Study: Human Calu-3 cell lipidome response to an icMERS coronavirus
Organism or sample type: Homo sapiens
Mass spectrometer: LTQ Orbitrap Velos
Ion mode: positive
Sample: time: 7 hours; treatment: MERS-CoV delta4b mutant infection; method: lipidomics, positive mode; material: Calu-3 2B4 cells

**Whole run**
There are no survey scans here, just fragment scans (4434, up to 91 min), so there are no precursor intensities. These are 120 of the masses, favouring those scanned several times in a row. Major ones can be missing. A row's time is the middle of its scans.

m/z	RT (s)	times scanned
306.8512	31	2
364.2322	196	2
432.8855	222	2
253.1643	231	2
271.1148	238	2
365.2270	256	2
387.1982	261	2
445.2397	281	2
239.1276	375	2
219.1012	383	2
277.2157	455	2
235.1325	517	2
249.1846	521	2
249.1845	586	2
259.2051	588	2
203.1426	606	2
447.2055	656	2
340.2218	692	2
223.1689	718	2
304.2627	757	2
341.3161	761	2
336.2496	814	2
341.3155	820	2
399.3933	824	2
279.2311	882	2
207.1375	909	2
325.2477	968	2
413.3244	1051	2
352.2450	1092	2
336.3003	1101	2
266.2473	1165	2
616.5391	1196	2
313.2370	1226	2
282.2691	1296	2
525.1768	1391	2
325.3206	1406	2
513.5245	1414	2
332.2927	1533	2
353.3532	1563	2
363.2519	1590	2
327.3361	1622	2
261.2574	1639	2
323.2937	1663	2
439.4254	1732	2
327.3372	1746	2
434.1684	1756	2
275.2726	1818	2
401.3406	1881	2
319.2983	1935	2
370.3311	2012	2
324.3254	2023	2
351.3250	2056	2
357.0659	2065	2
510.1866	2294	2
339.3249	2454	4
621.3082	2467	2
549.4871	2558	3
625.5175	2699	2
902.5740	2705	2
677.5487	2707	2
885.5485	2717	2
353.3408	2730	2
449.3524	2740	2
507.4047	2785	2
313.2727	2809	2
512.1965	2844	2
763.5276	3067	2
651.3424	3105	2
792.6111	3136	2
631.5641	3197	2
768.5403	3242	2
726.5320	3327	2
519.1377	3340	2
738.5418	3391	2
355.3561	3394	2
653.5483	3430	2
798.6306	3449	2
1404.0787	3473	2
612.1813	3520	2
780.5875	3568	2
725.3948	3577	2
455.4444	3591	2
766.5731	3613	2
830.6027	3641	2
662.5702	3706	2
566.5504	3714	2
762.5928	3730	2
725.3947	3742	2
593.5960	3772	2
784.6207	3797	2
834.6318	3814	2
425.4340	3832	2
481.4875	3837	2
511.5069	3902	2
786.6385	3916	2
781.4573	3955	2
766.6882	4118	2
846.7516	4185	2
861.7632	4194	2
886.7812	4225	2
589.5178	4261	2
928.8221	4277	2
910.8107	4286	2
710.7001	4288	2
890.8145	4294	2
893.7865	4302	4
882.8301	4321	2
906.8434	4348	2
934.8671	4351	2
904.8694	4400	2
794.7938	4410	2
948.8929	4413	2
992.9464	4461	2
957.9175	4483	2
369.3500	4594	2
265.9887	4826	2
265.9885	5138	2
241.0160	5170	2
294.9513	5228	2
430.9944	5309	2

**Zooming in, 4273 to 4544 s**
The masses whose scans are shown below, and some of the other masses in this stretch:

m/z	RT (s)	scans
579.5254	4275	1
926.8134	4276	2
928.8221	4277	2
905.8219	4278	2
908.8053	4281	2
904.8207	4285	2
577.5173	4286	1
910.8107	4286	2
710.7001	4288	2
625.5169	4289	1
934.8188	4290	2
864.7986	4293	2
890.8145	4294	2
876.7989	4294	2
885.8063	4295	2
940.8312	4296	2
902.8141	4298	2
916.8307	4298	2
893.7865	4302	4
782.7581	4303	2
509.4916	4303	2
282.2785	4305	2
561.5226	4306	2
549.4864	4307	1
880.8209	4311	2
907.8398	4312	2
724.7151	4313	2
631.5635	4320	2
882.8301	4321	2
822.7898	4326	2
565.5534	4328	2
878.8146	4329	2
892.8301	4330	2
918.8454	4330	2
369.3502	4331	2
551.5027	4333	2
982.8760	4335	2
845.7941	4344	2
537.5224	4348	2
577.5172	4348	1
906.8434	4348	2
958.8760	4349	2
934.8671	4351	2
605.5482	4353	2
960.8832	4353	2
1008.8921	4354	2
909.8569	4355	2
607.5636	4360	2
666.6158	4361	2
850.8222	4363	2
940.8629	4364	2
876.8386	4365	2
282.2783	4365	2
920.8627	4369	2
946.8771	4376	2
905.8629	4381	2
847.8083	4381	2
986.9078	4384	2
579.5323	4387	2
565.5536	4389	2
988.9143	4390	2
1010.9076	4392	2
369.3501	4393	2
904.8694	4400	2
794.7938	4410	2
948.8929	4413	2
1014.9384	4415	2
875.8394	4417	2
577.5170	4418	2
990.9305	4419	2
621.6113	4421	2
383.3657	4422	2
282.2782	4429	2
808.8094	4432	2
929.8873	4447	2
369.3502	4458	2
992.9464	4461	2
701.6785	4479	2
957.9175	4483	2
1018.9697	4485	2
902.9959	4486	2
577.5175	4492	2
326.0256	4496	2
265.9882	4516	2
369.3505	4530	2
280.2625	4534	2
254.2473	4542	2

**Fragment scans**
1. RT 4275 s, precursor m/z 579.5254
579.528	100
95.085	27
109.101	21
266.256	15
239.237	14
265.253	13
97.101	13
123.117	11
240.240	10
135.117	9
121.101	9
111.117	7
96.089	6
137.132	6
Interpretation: Low-mass fragments fit 137.132 C10H17+, 135.117 C10H15+, 123.117 C9H15+, 121.101 C9H13+, 111.117 C8H15+, 109.101 C8H13+, 97.101 C7H13+, 95.085 C7H11+. Formula: undetermined. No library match.

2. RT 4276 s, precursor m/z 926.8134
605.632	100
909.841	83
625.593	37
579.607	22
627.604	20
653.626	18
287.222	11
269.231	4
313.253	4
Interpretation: Ion formula C59H108NO6+; adduct and structure open. A better scan would help confirm this.

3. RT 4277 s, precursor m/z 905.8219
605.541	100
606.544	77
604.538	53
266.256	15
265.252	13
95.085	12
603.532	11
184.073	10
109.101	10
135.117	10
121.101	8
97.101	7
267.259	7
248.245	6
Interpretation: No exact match. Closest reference: TG 54:2 ([M+NH4]+ 904.8328), shifted by +0.9952 (+N -CH). (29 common, 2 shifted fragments) So [M+NH4]+ of C56H105NO6. The link is tentative.
Peak assignments: 95.085 = C7H11+; 97.101 = C7H13+; 109.101 = C8H13+; 121.101 = C9H13+; 135.117 = C10H15+; 265.252 = C18H33O+; 606.544 = C38H72NO4+

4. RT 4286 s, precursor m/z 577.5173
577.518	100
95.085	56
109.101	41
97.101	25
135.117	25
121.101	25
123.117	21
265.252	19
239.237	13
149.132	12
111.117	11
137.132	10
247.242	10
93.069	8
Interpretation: Ion formula C37H69O4+; adduct and structure open. Estimated probability 1.00.
Peak assignments: 93.069 = C7H9+; 95.085 = C7H11+; 97.101 = C7H13+; 109.101 = C8H13+; 111.117 = C8H15+; 121.101 = C9H13+; 123.117 = C9H15+; 135.117 = C10H15+; 137.132 = C10H17+; 149.132 = C11H17+; 239.237 = C16H31O+; 247.242 = C18H31+; 265.252 = C18H33O+; 577.518 = precursor

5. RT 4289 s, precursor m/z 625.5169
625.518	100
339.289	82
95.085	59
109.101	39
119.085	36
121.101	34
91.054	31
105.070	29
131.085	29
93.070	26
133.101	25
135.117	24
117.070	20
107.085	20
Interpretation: Ion formula C41H69O4+; adduct and structure open. Estimated probability 0.98. Class: Glycerolipids.
Peak assignments: 91.054 = C7H7+; 93.070 = C7H9+; 95.085 = C7H11+; 105.070 = C8H9+; 107.085 = C8H11+; 109.101 = C8H13+; 117.070 = C9H9+; 119.085 = C9H11+; 121.101 = C9H13+; 131.085 = C10H11+; 133.101 = C10H13+; 135.117 = C10H15+; 339.289 = C21H39O3+; 625.518 = precursor

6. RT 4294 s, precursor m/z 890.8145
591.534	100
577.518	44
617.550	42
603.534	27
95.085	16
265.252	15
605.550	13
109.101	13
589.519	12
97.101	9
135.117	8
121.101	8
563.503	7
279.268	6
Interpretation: triacylglycerol; TG 53:2; C56H104O6; [M+NH4]+.
Peak assignments: 95.085 = C7H11+; 97.101 = C7H13+; 109.101 = C8H13+; 121.101 = C9H13+; 135.117 = C10H15+; 265.252 = C18H33O+; 279.268 = C19H35O+; 563.503 = C36H67O4+; 577.518 = C37H69O4+; 589.519 = C38H69O4+; 591.534 = C38H71O4+; 603.534 = C39H71O4+; 605.550 = C39H73O4+; 617.550 = C40H73O4+

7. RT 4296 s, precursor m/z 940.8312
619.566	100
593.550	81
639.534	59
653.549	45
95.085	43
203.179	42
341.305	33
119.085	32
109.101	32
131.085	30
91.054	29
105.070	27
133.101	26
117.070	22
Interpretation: [M+NH4]+ of TG 57:5, C60H106O6 (rule-based lipid annotation). Only the total of carbons and double bonds is known.
Peak assignments: 91.054 = C7H7+; 95.085 = C7H11+; 105.070 = C8H9+; 109.101 = C8H13+; 117.070 = C9H9+; 119.085 = C9H11+; 131.085 = C10H11+; 133.101 = C10H13+; 203.179 = C15H23+; 341.305 = C21H41O3+; 593.550 = C38H73O4+; 619.566 = C40H75O4+; 639.534 = C42H71O4+; 653.549 = C43H73O4+

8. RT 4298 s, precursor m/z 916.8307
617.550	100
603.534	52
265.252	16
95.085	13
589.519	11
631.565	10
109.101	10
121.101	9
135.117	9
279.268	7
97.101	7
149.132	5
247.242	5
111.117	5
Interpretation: Level 3: TG 55:3 | C58H106O6 | [M+NH4]+. Only the total of carbons and double bonds is known.
Peak assignments: 95.085 = C7H11+; 97.101 = C7H13+; 109.101 = C8H13+; 111.117 = C8H15+; 121.101 = C9H13+; 135.117 = C10H15+; 149.132 = C11H17+; 247.242 = C18H31+; 265.252 = C18H33O+; 279.268 = C19H35O+; 589.519 = C38H69O4+; 603.534 = C39H71O4+; 617.550 = C40H73O4+; 631.565 = C41H75O4+

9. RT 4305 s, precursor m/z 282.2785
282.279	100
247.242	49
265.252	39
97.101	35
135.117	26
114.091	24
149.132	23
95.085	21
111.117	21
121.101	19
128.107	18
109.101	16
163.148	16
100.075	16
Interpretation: Lipid FA 18:1 amide (C18H35NO, [M+H]+), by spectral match. Double-bond position and branching are not determined.
Peak assignments: 95.085 = C7H11+; 97.101 = C7H13+; 100.075 = C5H10NO+; 109.101 = C8H13+; 111.117 = C8H15+; 114.091 = C6H12NO+; 121.101 = C9H13+; 128.107 = C7H14NO+; 135.117 = C10H15+; 149.132 = C11H17+; 247.242 = C18H31+ (H2O + NH3 lost); 265.252 = C18H33O+ (NH3 lost); 282.279 = precursor

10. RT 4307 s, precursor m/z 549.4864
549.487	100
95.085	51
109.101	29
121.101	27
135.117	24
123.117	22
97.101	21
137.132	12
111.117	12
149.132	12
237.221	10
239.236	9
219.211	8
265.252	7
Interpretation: Ion formula C35H65O4+; adduct and structure open. Estimated probability 0.99. Class: Glycerolipids.
Peak assignments: 95.085 = C7H11+; 97.101 = C7H13+; 109.101 = C8H13+; 111.117 = C8H15+; 121.101 = C9H13+; 123.117 = C9H15+; 135.117 = C10H15+; 137.132 = C10H17+; 149.132 = C11H17+; 219.211 = C16H27+; 237.221 = C16H29O+; 239.236 = C16H31O+; 265.252 = C18H33O+; 549.487 = precursor

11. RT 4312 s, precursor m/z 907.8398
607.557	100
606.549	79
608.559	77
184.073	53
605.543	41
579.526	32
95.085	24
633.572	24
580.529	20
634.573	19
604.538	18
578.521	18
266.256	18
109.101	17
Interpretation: Level 4: C56H107NO6 | [M+NH4]+.
Peak assignments: 95.085 = C7H11+; 109.101 = C8H13+; 580.529 = C36H70NO4+; 605.543 = C34H73N2O6+; 608.559 = C38H74NO4+; 634.573 = C40H76NO4+

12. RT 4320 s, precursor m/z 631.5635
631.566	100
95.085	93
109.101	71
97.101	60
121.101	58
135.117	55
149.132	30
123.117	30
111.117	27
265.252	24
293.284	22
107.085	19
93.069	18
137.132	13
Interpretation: Tentative composition C41H75O4+.
Peak assignments: 93.069 = C7H9+; 95.085 = C7H11+; 97.101 = C7H13+; 107.085 = C8H11+; 109.101 = C8H13+; 111.117 = C8H15+; 121.101 = C9H13+; 123.117 = C9H15+; 135.117 = C10H15+; 137.132 = C10H17+; 149.132 = C11H17+; 265.252 = C18H33O+; 293.284 = C20H37O+; 631.566 = precursor

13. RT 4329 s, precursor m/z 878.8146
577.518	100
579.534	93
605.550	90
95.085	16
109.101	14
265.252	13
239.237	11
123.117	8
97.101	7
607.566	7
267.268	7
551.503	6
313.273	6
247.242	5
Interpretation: Lipid: TG 52:1 (C55H104O6, [M+NH4]+). Only the total of carbons and double bonds is known.
Peak assignments: 95.085 = C7H11+; 97.101 = C7H13+; 109.101 = C8H13+; 123.117 = C9H15+; 239.237 = C16H31O+; 247.242 = C18H31+; 265.252 = C18H33O+; 267.268 = C18H35O+; 313.273 = C19H37O3+; 551.503 = C35H67O4+; 577.518 = C37H69O4+; 579.534 = C37H71O4+; 605.550 = C39H73O4+; 607.566 = C39H75O4+

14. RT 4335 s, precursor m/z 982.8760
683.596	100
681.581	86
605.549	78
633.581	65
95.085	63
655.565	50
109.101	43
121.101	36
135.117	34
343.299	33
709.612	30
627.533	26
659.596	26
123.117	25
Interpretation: triacylglycerol; TG 60:5; C63H112O6; [M+NH4]+. Sum composition; the individual chains are not resolved.
Peak assignments: 95.085 = C7H11+; 109.101 = C8H13+; 121.101 = C9H13+; 123.117 = C9H15+; 135.117 = C10H15+; 343.299 = C24H39O+; 605.549 = C39H73O4+; 627.533 = C41H71O4+; 633.581 = C41H77O4+; 655.565 = C43H75O4+; 659.596 = C43H79O4+; 681.581 = C45H77O4+; 683.596 = C45H79O4+; 709.612 = C47H81O4+

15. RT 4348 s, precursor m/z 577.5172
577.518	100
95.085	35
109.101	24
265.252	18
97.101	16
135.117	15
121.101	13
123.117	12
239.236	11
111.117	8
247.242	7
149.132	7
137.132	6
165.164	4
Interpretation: Ion formula C37H69O4+; adduct and structure open. Estimated probability 1.00. Class: Glycerolipids.
Peak assignments: 95.085 = C7H11+; 97.101 = C7H13+; 109.101 = C8H13+; 111.117 = C8H15+; 121.101 = C9H13+; 123.117 = C9H15+; 135.117 = C10H15+; 137.132 = C10H17+; 149.132 = C11H17+; 165.164 = C12H21+; 239.236 = C16H31O+; 247.242 = C18H31+; 265.252 = C18H33O+; 577.518 = precursor

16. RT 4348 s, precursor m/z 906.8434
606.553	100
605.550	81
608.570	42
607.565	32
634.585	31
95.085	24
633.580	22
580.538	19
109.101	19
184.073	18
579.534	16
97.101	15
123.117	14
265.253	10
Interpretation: triacylglycerol; TG 54:1; C57H108O6; [M+NH4]+. Only the total of carbons and double bonds is known.
Peak assignments: 95.085 = C7H11+; 97.101 = C7H13+; 109.101 = C8H13+; 123.117 = C9H15+; 265.253 = C18H33O+; 579.534 = C37H71O4+; 605.550 = C39H73O4+; 607.565 = C39H75O4+; 633.580 = C41H77O4+

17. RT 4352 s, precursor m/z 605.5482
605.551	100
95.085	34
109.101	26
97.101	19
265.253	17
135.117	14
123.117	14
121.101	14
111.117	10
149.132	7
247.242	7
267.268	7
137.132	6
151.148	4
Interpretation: Ion formula C39H73O4+; adduct and structure open. Estimated probability 0.96. Class: Glycerolipids.
Peak assignments: 95.085 = C7H11+; 97.101 = C7H13+; 109.101 = C8H13+; 111.117 = C8H15+; 121.101 = C9H13+; 123.117 = C9H15+; 135.117 = C10H15+; 137.132 = C10H17+; 149.132 = C11H17+; 151.148 = C11H19+; 247.242 = C18H31+; 265.253 = C18H33O+; 267.268 = C18H35O+; 605.551 = precursor

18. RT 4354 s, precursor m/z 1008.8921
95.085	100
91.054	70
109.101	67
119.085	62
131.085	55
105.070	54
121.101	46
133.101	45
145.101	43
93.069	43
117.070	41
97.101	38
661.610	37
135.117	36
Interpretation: Ion C65H118NO6+, likely [M+NH4]+ of C65H114O6; structure open. Estimated probability 0.99. Class: Glycerolipids.
Peak assignments: 91.054 = C7H7+; 93.069 = C7H9+; 95.085 = C7H11+; 97.101 = C7H13+; 105.070 = C8H9+; 109.101 = C8H13+; 117.070 = C9H9+; 119.085 = C9H11+; 121.101 = C9H13+; 131.085 = C10H11+; 133.101 = C10H13+; 135.117 = C10H15+; 145.101 = C11H13+; 661.610 = C43H81O4+

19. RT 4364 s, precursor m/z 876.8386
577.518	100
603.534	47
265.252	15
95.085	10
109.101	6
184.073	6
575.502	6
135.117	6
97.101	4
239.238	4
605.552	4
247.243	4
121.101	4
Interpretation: Formula C56H106O5 ([M+NH4]+), rings plus double bonds: 4. No structure assigned.
Peak assignments: 95.085 = C7H11+; 97.101 = C7H13+; 109.101 = C8H13+; 121.101 = C9H13+; 135.117 = C10H15+; 239.238 = C16H31O+; 247.243 = C18H31+; 265.252 = C18H33O+; 577.518 = C37H69O4+

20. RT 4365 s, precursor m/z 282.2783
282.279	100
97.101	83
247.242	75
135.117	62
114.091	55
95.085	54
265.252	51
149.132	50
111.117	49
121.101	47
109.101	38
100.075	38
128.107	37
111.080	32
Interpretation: Lipid FA 18:1 amide (C18H35NO, [M+H]+), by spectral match. Double-bond position and branching are not determined.
Peak assignments: 95.085 = C7H11+; 97.101 = C7H13+; 100.075 = C5H10NO+; 109.101 = C8H13+; 111.080 = C7H11O+; 111.117 = C8H15+; 114.091 = C6H12NO+; 121.101 = C9H13+; 128.107 = C7H14NO+; 135.117 = C10H15+; 149.132 = C11H17+; 247.242 = C18H31+ (H2O + NH3 lost); 265.252 = C18H33O+ (NH3 lost); 282.279 = precursor

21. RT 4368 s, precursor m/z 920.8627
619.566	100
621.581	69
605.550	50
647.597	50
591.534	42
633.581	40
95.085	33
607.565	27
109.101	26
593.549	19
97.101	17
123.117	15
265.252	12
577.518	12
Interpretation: [M+NH4]+ of TG 55:1, C58H110O6 (rule-based lipid annotation). Sum composition; the individual chains are not resolved.
Peak assignments: 95.085 = C7H11+; 97.101 = C7H13+; 109.101 = C8H13+; 123.117 = C9H15+; 265.252 = C18H33O+; 577.518 = C37H69O4+; 591.534 = C38H71O4+; 593.549 = C38H73O4+; 605.550 = C39H73O4+; 607.565 = C39H75O4+; 619.566 = C40H75O4+; 621.581 = C40H77O4+; 633.581 = C41H77O4+; 647.597 = C42H79O4+

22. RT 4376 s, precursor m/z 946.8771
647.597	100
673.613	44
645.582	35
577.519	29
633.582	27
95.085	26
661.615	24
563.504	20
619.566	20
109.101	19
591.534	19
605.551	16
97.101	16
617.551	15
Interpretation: Level 3: TG 57:2 | C60H112O6 | [M+NH4]+.
Peak assignments: 95.085 = C7H11+; 97.101 = C7H13+; 109.101 = C8H13+; 563.504 = C36H67O4+; 577.519 = C37H69O4+; 591.534 = C38H71O4+; 605.551 = C39H73O4+; 617.551 = C40H73O4+; 619.566 = C40H75O4+; 633.582 = C41H77O4+; 645.582 = C42H77O4+; 647.597 = C42H79O4+; 661.615 = C43H81O4+; 673.613 = C44H81O4+

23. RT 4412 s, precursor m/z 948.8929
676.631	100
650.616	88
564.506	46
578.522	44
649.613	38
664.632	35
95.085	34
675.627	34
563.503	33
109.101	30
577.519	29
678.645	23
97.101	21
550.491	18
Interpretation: Lipid: TG 57:1 (C60H114O6, [M+NH4]+).
Peak assignments: 95.085 = C7H11+; 97.101 = C7H13+; 109.101 = C8H13+; 563.503 = C36H67O4+; 577.519 = C37H69O4+; 649.613 = C42H81O4+; 675.627 = C44H83O4+

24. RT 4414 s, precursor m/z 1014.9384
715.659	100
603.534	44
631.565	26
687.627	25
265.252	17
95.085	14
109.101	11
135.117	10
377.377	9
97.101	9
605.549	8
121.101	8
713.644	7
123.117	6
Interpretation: Lipid: TG 62:3 (C65H120O6, [M+NH4]+).
Peak assignments: 95.085 = C7H11+; 97.101 = C7H13+; 109.101 = C8H13+; 121.101 = C9H13+; 123.117 = C9H15+; 135.117 = C10H15+; 265.252 = C18H33O+; 377.377 = C26H49O+; 603.534 = C39H71O4+; 605.549 = C39H73O4+; 631.565 = C41H75O4+; 687.627 = C45H83O4+; 713.644 = C47H85O4+; 715.659 = C47H87O4+

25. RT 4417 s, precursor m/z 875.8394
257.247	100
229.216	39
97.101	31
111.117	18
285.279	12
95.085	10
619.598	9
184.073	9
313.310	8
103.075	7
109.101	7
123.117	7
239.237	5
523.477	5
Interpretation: Ion C57H111O5+, likely [M+H]+ of C57H110O5; structure open. Estimated probability 0.94.
Peak assignments: 95.085 = C7H11+; 97.101 = C7H13+; 103.075 = C5H11O2+; 109.101 = C8H13+; 111.117 = C8H15+; 123.117 = C9H15+; 229.216 = C14H29O2+; 239.237 = C16H31O+; 257.247 = C16H33O2+; 285.279 = C18H37O2+; 313.310 = C20H41O2+

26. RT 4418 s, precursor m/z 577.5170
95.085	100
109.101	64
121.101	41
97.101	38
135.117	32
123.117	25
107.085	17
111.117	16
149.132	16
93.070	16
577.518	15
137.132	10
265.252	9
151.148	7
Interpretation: Ion formula C37H69O4+; adduct and structure open. Estimated probability 1.00.
Peak assignments: 93.070 = C7H9+; 95.085 = C7H11+; 97.101 = C7H13+; 107.085 = C8H11+; 109.101 = C8H13+; 111.117 = C8H15+; 121.101 = C9H13+; 123.117 = C9H15+; 135.117 = C10H15+; 137.132 = C10H17+; 149.132 = C11H17+; 151.148 = C11H19+; 265.252 = C18H33O+; 577.518 = precursor

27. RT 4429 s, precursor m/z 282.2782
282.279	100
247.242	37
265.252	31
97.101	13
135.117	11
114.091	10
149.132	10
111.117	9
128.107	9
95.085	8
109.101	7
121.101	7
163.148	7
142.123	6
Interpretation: [M+H]+ of FA 18:1 amide, C18H35NO; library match, given at the level the spectrum supports.
Peak assignments: 95.085 = C7H11+; 97.101 = C7H13+; 109.101 = C8H13+; 111.117 = C8H15+; 114.091 = C6H12NO+; 121.101 = C9H13+; 128.107 = C7H14NO+; 135.117 = C10H15+; 142.123 = C8H16NO+; 149.132 = C11H17+; 247.242 = C18H31+ (H2O + NH3 lost); 265.252 = C18H33O+ (NH3 lost); 282.279 = precursor

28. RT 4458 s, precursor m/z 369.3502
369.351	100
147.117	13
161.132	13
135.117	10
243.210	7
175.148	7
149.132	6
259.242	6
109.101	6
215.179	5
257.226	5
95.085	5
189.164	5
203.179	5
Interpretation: Ion formula C27H45+; adduct and structure open. Estimated probability 1.00. Class: Steroids and steroid derivatives.
Peak assignments: 95.085 = C7H11+; 109.101 = C8H13+; 135.117 = C10H15+; 147.117 = C11H15+; 149.132 = C11H17+; 161.132 = C12H17+; 175.148 = C13H19+; 189.164 = C14H21+; 203.179 = C15H23+; 215.179 = C16H23+; 243.210 = C18H27+; 257.226 = C19H29+; 259.242 = C19H31+; 369.351 = precursor

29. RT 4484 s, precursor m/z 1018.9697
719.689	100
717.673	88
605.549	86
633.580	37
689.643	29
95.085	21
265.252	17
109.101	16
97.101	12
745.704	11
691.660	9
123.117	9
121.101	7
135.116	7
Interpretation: [M+NH4]+ of TG 62:1, C65H124O6 (rule-based lipid annotation).
Peak assignments: 95.085 = C7H11+; 97.101 = C7H13+; 109.101 = C8H13+; 121.101 = C9H13+; 123.117 = C9H15+; 135.116 = C10H15+; 265.252 = C18H33O+; 605.549 = C39H73O4+; 633.580 = C41H77O4+; 689.643 = C45H85O4+; 691.660 = C45H87O4+; 717.673 = C47H89O4+; 719.689 = C47H91O4+; 745.704 = C49H93O4+

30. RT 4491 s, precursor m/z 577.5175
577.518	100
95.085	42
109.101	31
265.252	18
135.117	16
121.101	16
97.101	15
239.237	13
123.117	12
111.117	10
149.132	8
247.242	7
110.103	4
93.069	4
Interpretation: Ion formula C37H69O4+; adduct and structure open. Estimated probability 1.00.
Peak assignments: 93.069 = C7H9+; 95.085 = C7H11+; 97.101 = C7H13+; 109.101 = C8H13+; 111.117 = C8H15+; 121.101 = C9H13+; 123.117 = C9H15+; 135.117 = C10H15+; 149.132 = C11H17+; 239.237 = C16H31O+; 247.242 = C18H31+; 265.252 = C18H33O+; 577.518 = precursor

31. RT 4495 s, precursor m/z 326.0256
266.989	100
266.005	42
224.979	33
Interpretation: Ion C12H12N3O4S2+; neutral C12H11N3O4S2, RDBE 9; structure open.
Peak assignments: 224.979 = C8H5N2O2S2+; 266.005 = C10H8N3O2S2+ (C2H4O2 lost); 266.989 = C10H7N2O3S2+ (C2H5NO lost)

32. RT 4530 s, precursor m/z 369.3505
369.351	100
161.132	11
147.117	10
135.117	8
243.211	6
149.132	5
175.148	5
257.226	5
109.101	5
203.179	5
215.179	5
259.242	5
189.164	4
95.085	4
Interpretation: Ion formula C27H45+; adduct and structure open. Estimated probability 1.00. Class: Steroids and steroid derivatives.
Peak assignments: 95.085 = C7H11+; 109.101 = C8H13+; 135.117 = C10H15+; 147.117 = C11H15+; 149.132 = C11H17+; 161.132 = C12H17+; 175.148 = C13H19+; 189.164 = C14H21+; 203.179 = C15H23+; 215.179 = C16H23+; 243.211 = C18H27+; 257.226 = C19H29+; 259.242 = C19H31+; 369.351 = precursor

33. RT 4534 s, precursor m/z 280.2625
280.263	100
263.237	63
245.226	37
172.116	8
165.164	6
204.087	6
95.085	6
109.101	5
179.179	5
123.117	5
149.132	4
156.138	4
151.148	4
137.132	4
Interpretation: Ion formula C18H34NO+; adduct and structure open. Estimated probability 1.00.
Peak assignments: 95.085 = C7H11+; 109.101 = C8H13+; 123.117 = C9H15+; 137.132 = C10H17+; 149.132 = C11H17+; 151.148 = C11H19+; 156.138 = C9H18NO+; 165.164 = C12H21+; 179.179 = C13H23+; 245.226 = C18H29+ (H2O + NH3 lost); 263.237 = C18H31O+ (NH3 lost); 280.263 = precursor

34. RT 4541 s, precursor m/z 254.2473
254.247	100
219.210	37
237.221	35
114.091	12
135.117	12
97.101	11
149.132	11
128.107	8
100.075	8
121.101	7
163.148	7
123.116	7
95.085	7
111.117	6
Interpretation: Ion C16H32NO+, likely [M+H]+ of C16H31NO; structure open. Estimated probability 0.91.
Peak assignments: 95.085 = C7H11+; 97.101 = C7H13+; 100.075 = C5H10NO+; 111.117 = C8H15+; 114.091 = C6H12NO+; 121.101 = C9H13+; 123.116 = C9H15+; 128.107 = C7H14NO+; 135.117 = C10H15+; 219.210 = C16H27+ (H2O + NH3 lost); 237.221 = C16H29O+ (NH3 lost); 254.247 = precursor

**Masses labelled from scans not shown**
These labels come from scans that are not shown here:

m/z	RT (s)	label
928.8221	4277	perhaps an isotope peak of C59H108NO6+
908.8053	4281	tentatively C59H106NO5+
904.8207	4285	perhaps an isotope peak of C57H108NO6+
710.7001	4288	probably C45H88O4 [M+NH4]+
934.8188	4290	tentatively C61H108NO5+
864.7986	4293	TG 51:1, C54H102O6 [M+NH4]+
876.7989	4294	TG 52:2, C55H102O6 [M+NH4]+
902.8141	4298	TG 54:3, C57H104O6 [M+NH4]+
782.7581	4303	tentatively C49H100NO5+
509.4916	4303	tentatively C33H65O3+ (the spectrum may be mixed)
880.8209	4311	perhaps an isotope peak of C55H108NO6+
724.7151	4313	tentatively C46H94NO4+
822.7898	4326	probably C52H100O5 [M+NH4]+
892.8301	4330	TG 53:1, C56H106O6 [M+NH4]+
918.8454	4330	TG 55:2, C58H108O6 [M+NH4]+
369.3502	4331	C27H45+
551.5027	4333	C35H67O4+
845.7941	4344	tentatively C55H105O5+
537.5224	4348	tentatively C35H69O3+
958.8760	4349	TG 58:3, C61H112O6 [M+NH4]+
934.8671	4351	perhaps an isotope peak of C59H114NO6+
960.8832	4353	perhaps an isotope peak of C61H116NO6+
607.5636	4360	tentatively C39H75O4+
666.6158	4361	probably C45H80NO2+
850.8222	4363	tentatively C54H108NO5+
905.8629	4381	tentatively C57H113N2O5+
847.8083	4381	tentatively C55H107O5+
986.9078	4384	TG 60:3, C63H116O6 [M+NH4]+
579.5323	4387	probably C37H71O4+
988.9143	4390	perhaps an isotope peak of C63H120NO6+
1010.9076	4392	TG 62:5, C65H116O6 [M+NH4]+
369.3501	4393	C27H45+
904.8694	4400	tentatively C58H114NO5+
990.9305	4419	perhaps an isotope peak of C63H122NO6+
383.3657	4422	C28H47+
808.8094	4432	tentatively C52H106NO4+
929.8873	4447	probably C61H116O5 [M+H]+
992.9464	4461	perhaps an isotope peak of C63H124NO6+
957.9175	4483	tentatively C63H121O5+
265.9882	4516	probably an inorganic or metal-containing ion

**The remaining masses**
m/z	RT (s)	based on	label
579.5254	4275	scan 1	not assigned
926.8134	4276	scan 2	probably C59H108NO6+
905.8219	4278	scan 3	probably C56H105NO6 [M+NH4]+
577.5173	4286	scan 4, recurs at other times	C37H69O4+ (perhaps background, or a peak's tail)
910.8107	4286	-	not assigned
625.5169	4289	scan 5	C41H69O4+
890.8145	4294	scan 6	TG 53:2, C56H104O6 [M+NH4]+
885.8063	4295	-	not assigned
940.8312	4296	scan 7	TG 57:5, C60H106O6 [M+NH4]+
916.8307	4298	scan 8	TG 55:3, C58H106O6 [M+NH4]+
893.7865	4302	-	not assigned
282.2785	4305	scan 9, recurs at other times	putatively FA 18:1 amide, C18H35NO [M+H]+, usually a lab contaminant (perhaps background, or a peak's tail)
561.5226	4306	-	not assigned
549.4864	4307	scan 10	C35H65O4+
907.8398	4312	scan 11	probably C56H107NO6 [M+NH4]+
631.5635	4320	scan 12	tentatively C41H75O4+
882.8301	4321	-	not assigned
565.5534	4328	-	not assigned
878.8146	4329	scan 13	TG 52:1, C55H104O6 [M+NH4]+
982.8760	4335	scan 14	TG 60:5, C63H112O6 [M+NH4]+
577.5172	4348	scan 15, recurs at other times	C37H69O4+ (perhaps background, or a peak's tail)
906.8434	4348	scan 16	TG 54:1, C57H108O6 [M+NH4]+
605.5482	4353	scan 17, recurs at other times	C39H73O4+ (perhaps background, or a peak's tail)
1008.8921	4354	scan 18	probably C65H114O6 [M+NH4]+
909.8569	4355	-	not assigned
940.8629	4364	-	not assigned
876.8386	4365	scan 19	probably C56H106O5 [M+NH4]+
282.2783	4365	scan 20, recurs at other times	putatively FA 18:1 amide, C18H35NO [M+H]+, usually a lab contaminant (perhaps background, or a peak's tail)
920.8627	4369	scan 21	TG 55:1, C58H110O6 [M+NH4]+
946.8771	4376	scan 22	TG 57:2, C60H112O6 [M+NH4]+
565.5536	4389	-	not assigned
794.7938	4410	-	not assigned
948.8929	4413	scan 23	TG 57:1, C60H114O6 [M+NH4]+
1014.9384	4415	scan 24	TG 62:3, C65H120O6 [M+NH4]+
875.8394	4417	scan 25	probably C57H110O5 [M+H]+
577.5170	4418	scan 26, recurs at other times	C37H69O4+ (perhaps background, or a peak's tail)
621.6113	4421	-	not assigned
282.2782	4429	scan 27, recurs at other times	putatively FA 18:1 amide, C18H35NO [M+H]+, usually a lab contaminant (perhaps background, or a peak's tail)
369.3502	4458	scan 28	C27H45+
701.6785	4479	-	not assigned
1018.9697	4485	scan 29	TG 62:1, C65H124O6 [M+NH4]+
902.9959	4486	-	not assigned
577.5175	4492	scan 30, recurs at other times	C37H69O4+ (perhaps background, or a peak's tail)
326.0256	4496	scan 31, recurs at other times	C12H12N3O4S2+ (perhaps background, or a peak's tail)
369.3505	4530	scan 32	C27H45+
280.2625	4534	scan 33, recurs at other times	C18H34NO+ (perhaps background, or a peak's tail)
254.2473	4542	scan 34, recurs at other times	probably C16H31NO [M+H]+ (perhaps background, or a peak's tail)